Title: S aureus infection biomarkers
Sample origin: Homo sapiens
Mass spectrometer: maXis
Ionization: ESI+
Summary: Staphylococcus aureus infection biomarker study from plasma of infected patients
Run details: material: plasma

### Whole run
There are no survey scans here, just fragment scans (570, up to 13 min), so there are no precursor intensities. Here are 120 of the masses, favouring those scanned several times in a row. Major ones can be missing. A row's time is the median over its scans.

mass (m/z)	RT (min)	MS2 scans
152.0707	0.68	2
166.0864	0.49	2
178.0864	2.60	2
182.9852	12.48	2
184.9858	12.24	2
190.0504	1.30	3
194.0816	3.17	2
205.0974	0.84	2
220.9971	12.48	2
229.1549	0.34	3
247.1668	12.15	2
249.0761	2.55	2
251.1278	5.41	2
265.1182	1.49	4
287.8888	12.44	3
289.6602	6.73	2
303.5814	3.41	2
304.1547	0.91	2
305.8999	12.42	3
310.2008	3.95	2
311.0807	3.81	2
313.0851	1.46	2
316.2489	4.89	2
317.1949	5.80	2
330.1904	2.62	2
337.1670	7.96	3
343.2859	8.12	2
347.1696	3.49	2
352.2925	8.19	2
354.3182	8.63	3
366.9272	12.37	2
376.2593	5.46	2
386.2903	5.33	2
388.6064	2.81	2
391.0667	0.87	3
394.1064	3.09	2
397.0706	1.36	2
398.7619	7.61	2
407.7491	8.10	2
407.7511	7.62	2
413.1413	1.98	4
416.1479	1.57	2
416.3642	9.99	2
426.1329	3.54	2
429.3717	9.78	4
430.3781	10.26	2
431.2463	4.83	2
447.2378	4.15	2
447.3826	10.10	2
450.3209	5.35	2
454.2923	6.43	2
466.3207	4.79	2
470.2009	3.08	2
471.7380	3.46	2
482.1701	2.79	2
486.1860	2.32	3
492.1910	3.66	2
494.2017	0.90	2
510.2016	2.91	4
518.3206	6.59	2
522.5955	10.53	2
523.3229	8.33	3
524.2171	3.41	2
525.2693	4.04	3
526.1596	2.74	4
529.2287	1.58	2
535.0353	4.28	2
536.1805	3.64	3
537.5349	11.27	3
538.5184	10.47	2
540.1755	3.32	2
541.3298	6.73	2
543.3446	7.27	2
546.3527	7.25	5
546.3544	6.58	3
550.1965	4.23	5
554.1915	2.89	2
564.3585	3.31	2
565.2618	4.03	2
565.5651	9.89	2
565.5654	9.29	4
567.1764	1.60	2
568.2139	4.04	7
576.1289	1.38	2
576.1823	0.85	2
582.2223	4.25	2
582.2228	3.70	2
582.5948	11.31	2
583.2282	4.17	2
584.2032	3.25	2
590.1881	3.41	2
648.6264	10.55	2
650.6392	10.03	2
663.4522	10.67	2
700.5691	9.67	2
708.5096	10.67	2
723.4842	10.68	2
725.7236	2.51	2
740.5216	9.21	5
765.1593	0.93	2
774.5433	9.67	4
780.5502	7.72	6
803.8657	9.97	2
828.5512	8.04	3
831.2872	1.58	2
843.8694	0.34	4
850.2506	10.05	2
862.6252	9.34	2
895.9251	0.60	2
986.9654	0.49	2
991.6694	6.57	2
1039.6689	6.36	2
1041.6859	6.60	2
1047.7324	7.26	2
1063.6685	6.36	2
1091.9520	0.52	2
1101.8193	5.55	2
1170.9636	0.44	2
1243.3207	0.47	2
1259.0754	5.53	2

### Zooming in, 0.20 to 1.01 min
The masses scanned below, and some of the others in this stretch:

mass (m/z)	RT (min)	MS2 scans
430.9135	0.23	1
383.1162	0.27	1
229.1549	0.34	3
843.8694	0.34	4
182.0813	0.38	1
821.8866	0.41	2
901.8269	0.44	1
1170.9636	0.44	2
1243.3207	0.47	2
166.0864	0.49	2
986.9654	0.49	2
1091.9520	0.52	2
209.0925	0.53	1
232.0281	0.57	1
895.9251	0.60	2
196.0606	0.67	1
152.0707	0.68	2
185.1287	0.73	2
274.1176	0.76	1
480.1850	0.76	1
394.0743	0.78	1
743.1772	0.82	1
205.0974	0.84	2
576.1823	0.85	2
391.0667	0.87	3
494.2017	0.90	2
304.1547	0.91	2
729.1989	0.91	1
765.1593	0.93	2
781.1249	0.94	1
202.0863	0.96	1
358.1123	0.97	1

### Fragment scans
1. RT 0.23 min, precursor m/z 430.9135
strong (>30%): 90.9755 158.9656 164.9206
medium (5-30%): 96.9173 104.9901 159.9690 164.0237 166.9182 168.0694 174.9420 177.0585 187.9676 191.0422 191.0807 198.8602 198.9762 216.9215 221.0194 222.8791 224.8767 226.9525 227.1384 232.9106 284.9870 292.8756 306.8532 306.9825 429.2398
Reads as salt cluster ion. Estimated probability 0.80.

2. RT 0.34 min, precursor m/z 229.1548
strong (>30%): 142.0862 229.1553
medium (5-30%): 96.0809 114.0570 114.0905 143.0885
[M]+ of C11H21N2O3; best candidate, uncertain: Tmap, CC(C(=O)N1CCCC1C(=O)[O-])[N+](C)(C)C. Estimated probability 0.69.
Annotated peaks:
- 96.0809 = C6H10N+ (C5H11NO3 lost)
- 114.0905 = C6H12NO+ (C5H9NO2 lost)
- 142.0862 = C7H12NO2+ (C4H9NO lost)
- 229.1553 = C11H21N2O3+ precursor
Chance of each structure:
- Tmap, CC(C(=O)N1CCCC1C(=O)[O-])[N+](C)(C)C as [M]+ (0.69)
- C[N+](C)(C)CCC(=O)N1CCCC1C(=O)O as [M]+ (in silico) (0.03)
- not listed (0.28)

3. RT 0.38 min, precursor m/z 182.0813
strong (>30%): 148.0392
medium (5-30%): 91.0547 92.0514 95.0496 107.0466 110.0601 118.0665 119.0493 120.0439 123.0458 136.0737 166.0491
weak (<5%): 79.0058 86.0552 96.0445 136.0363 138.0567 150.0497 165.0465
[M+H]+ of C9H11NO3, probably Tyrosine, NC(Cc1ccc(O)cc1)C(=O)O. Estimated probability 0.72. Likely class: Carboxylic acids and derivatives.
Annotated peaks:
- 91.0547 = C7H7+ benzyl/tropylium
- 95.0496 = C6H7O+ from *c1ccc(O)cc1
- 96.0445 = C5H6NO+ (C4H6O2 lost)
- 110.0601 = C6H8NO+ (C3H4O2 lost)
- 119.0493 = C8H7O+ (CH5NO2 lost)
- 120.0439 = C7H6NO+ (C2H6O2 lost)
- 148.0392 = C8H6NO2+
- 166.0491 = C8H8NO3+ (CH4 lost)
Chance of each structure for C9H11NO3 [M+H]+:
- Tyrosine, NC(Cc1ccc(O)cc1)C(=O)O (0.72)
- not listed (0.28)

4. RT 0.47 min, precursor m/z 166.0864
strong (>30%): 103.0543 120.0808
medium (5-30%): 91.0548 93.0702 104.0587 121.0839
[M+H]+ of C9H11NO2; best candidate, uncertain: Phenylalanine, NC(Cc1ccccc1)C(=O)O. Estimated probability 0.67.
Annotated peaks:
- 91.0548 = C7H7+ (C2H5NO2 lost)
- 93.0702 = C7H9+ (C2H3NO2 lost)
- 103.0543 = C8H7+ (CH5NO2 lost)
- 120.0808 = C8H10N+ (CH2O2 lost)
Chance of each structure for C9H11NO2 [M+H]+:
- Phenylalanine, NC(Cc1ccccc1)C(=O)O (0.67)
- not listed (0.33)

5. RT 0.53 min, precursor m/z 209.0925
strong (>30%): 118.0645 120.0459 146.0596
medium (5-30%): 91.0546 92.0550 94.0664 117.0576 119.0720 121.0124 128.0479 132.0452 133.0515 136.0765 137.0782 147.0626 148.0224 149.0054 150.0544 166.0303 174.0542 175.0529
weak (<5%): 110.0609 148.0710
Kynurenine, Nc1ccccc1C(=O)CC(N)C(=O)O; C10H12N2O3, [M+H]+. No standard was run. Estimated probability 0.98.
Annotated peaks:
- 91.0546 = C7H7+ (C3H6N2O3 lost)
- 110.0609 = C6H8NO+ (C4H5NO2 lost)
- 117.0576 = C8H7N+•
- 118.0645 = C8H8N+ (C2H5NO3 lost)
- 132.0452 = C8H6NO+ (C2H7NO2 lost)
- 136.0765 = C8H10NO+ from *CC(=O)c1ccccc1N
- 146.0596 = C9H8NO+ (CH5NO2 lost)
- 150.0544 = C8H8NO2+ (C2H5NO lost)
- 174.0542 = C10H8NO2+ (H2O + NH3 lost)
Chance of each structure for C10H12N2O3 [M+H]+:
- Kynurenine, Nc1ccccc1C(=O)CC(N)C(=O)O (0.98)
- not listed (0.02)

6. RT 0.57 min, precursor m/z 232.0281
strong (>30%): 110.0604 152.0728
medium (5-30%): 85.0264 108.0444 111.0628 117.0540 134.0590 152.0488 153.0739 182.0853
Best ion formula, uncertain: C8H10NO5S+. This spectrum alone may not be enough to confirm it.

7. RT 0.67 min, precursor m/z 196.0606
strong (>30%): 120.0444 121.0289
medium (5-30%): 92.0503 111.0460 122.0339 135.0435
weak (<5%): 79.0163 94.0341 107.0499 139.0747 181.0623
Ion C9H10NO4+, likely [M+H]+ of C9H9NO4; structure open. Estimated probability 0.99. Likely class: Benzene and substituted derivatives.
Annotated peaks:
- 92.0503 = C6H6N+ (C3H4O4 lost)
- 107.0499 = C7H7O+ (C2H3NO3 lost)
- 120.0444 = C7H6NO+ (C2H4O3 lost)
- 121.0289 = C7H5O2+ (C2H5NO2 lost)
- 135.0435 = C8H7O2+ (CH3NO2 lost)
Chance of each structure for C9H9NO4 [M+H]+:
- Salicyluric acid, O=C(O)CNC(=O)c1ccccc1O (0.09)
- 4-Hydroxyhippuric acid, O=C(O)CNC(=O)c1ccc(O)cc1 (0.05)
- m-Hydroxyhippuric acid, O=C(O)CNC(=O)c1cccc(O)c1 (0.04)
- not listed (0.82)

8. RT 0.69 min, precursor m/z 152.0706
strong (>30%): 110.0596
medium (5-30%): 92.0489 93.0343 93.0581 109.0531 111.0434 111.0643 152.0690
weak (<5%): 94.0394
Ion formula C8H10NO2+; adduct and structure open. Estimated probability 1.00.
Annotated peaks:
- 92.0489 = C6H6N+ (C2H4O2 lost)
- 93.0343 = C6H5O+ (C2H5NO lost)
- 93.0581 = C6H7N+•
- 109.0531 = C6H7NO+•
- 110.0596 = C6H8NO+ (C2H2O lost)
- 111.0434 = C6H7O2+ (C2H3N lost)
- 152.0690 = C8H10NO2+ precursor

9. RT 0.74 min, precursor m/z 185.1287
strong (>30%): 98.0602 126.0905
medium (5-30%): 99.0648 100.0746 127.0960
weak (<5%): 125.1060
[M+H]+ of C9H16N2O2, probably N-[3-(2-oxopyrrolidin-1-yl)propyl]acetamide, CC(=O)NCCCN1CCCC1=O. Estimated probability 0.75. Likely class: Pyrrolidines.
Annotated peaks:
- 98.0602 = C5H8NO+ (C4H9NO lost)
- 126.0905 = C7H12NO+ from *CCCN1CCCC1=O
Chance of each structure for C9H16N2O2 [M+H]+:
- N-[3-(2-oxopyrrolidin-1-yl)propyl]acetamide, CC(=O)NCCCN1CCCC1=O (0.75)
- not listed (0.25)

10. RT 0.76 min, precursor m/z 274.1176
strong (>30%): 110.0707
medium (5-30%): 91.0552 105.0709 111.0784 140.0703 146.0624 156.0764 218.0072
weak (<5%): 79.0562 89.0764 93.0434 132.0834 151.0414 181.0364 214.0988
Ion C14H16N3O3+, likely [M+H]+ of C14H15N3O3; structure open. Estimated probability 0.95. Likely class: Carboxylic acids and derivatives.
Annotated peaks:
- 91.0552 = C7H7+ (C7H9N3O3 lost)
- 105.0709 = C8H9+ (C6H7N3O3 lost)
- 110.0707 = C5H8N3+ (C9H8O3 lost)
- 140.0703 = C7H10NO2+ (C7H6N2O lost)
- 156.0764 = C6H10N3O2+ (C8H6O lost)
Chance of each structure for C14H15N3O3 [M+H]+:
- O=C(Cc1ccccc1)NC(Cc1cnc[nH]1)C(=O)O (0.48)
- not listed (0.52)

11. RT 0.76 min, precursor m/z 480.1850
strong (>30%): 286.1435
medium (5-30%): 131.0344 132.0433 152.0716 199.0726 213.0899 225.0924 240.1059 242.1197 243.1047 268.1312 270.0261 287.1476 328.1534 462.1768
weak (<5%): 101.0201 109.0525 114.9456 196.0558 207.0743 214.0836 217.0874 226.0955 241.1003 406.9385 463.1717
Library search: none. Formula: undetermined. Neutral losses: H2O to 462.1768. Fragments with one fitting formula: 152.0716 C8H10NO2+.

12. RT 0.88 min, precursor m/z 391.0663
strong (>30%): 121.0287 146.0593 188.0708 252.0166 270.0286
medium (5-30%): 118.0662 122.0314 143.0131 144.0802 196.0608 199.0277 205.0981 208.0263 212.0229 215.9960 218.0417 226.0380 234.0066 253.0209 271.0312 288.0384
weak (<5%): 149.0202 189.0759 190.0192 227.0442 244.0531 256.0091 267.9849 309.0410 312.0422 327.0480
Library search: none. Formula: undetermined. Fragments with one fitting formula: 144.0802 C10H10N+, 118.0662 C8H8N+.

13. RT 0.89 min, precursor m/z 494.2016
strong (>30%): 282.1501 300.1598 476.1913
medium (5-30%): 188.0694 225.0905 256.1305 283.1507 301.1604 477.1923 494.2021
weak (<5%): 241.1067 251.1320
Ion C24H32NO10+, likely [M+H]+ of C24H31NO10; structure open. Estimated probability 0.92.
Annotated peaks:
- 225.0905 = C15H13O2+
- 241.1067 = C12H17O5+
- 282.1501 = C18H20NO2+
- 300.1598 = C18H22NO3+ (C6H10O7 lost)
- 476.1913 = C24H30NO9+ (H2O lost)
- 494.2021 = C24H32NO10+ precursor

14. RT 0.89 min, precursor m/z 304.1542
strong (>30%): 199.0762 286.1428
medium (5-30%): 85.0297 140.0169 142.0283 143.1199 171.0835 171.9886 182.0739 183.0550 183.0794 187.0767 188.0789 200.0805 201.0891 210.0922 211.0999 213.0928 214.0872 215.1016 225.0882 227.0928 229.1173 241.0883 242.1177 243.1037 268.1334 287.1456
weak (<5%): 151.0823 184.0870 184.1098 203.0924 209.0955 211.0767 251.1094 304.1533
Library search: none. Formula: undetermined. Neutral losses: H2O to 286.1428, 2 H2O to 268.1334.

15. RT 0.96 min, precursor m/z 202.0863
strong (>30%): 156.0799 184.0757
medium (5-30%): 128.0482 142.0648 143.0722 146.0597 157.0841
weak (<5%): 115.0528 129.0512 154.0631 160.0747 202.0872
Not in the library, but it fragments like 1-Methylindole-3-carboxylic acid (Cn1cc(C(=O)O)c2ccccc21) offset by +26.0157 = +C2H2. Ion C12H12NO2+, neutral C12H11NO2. Treat the relationship as a lead only.
Annotated peaks:
- 142.0648 = C10H8N+ (C2H4O2 lost)
- 156.0799 = C11H10N+ (CH2O2 lost)
- 184.0757 = C12H10NO+ (H2O lost)
- 202.0872 = C12H12NO2+ precursor

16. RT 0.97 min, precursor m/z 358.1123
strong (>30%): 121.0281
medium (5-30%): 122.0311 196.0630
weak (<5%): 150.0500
Ion formula C15H20NO9+; adduct and structure open. Estimated probability 0.99.
Annotated peaks:
- 121.0281 = C7H5O2+

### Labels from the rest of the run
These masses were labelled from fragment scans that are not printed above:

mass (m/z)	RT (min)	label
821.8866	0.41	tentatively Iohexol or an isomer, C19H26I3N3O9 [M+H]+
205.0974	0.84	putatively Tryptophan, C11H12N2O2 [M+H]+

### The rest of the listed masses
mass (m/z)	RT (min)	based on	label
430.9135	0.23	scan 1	probably a salt cluster ion
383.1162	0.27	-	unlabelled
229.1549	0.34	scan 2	tentatively Tmap, C11H21N2O3 [M]+
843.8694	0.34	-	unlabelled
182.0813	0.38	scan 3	likely Tyrosine, C9H11NO3 [M+H]+
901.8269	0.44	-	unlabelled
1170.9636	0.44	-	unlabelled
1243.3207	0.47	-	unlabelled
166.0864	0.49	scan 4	tentatively Phenylalanine, C9H11NO2 [M+H]+
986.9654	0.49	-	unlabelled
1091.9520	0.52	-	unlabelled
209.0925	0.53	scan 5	Kynurenine, C10H12N2O3 [M+H]+
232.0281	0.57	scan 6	tentatively C8H10NO5S+
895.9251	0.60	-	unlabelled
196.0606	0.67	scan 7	probably C9H9NO4 [M+H]+
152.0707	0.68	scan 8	C8H10NO2+
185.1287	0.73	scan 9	likely N-[3-(2-oxopyrrolidin-1-yl)propyl]acetamide, C9H16N2O2 [M+H]+
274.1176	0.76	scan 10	probably C14H15N3O3 [M+H]+
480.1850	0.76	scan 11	unlabelled
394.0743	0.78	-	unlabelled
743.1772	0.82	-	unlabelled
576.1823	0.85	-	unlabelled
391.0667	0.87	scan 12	unlabelled
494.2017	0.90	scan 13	probably C24H31NO10 [M+H]+
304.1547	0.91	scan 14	unlabelled
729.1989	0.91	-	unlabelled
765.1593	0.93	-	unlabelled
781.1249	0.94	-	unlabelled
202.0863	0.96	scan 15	C12H12NO2+
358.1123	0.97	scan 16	C15H20NO9+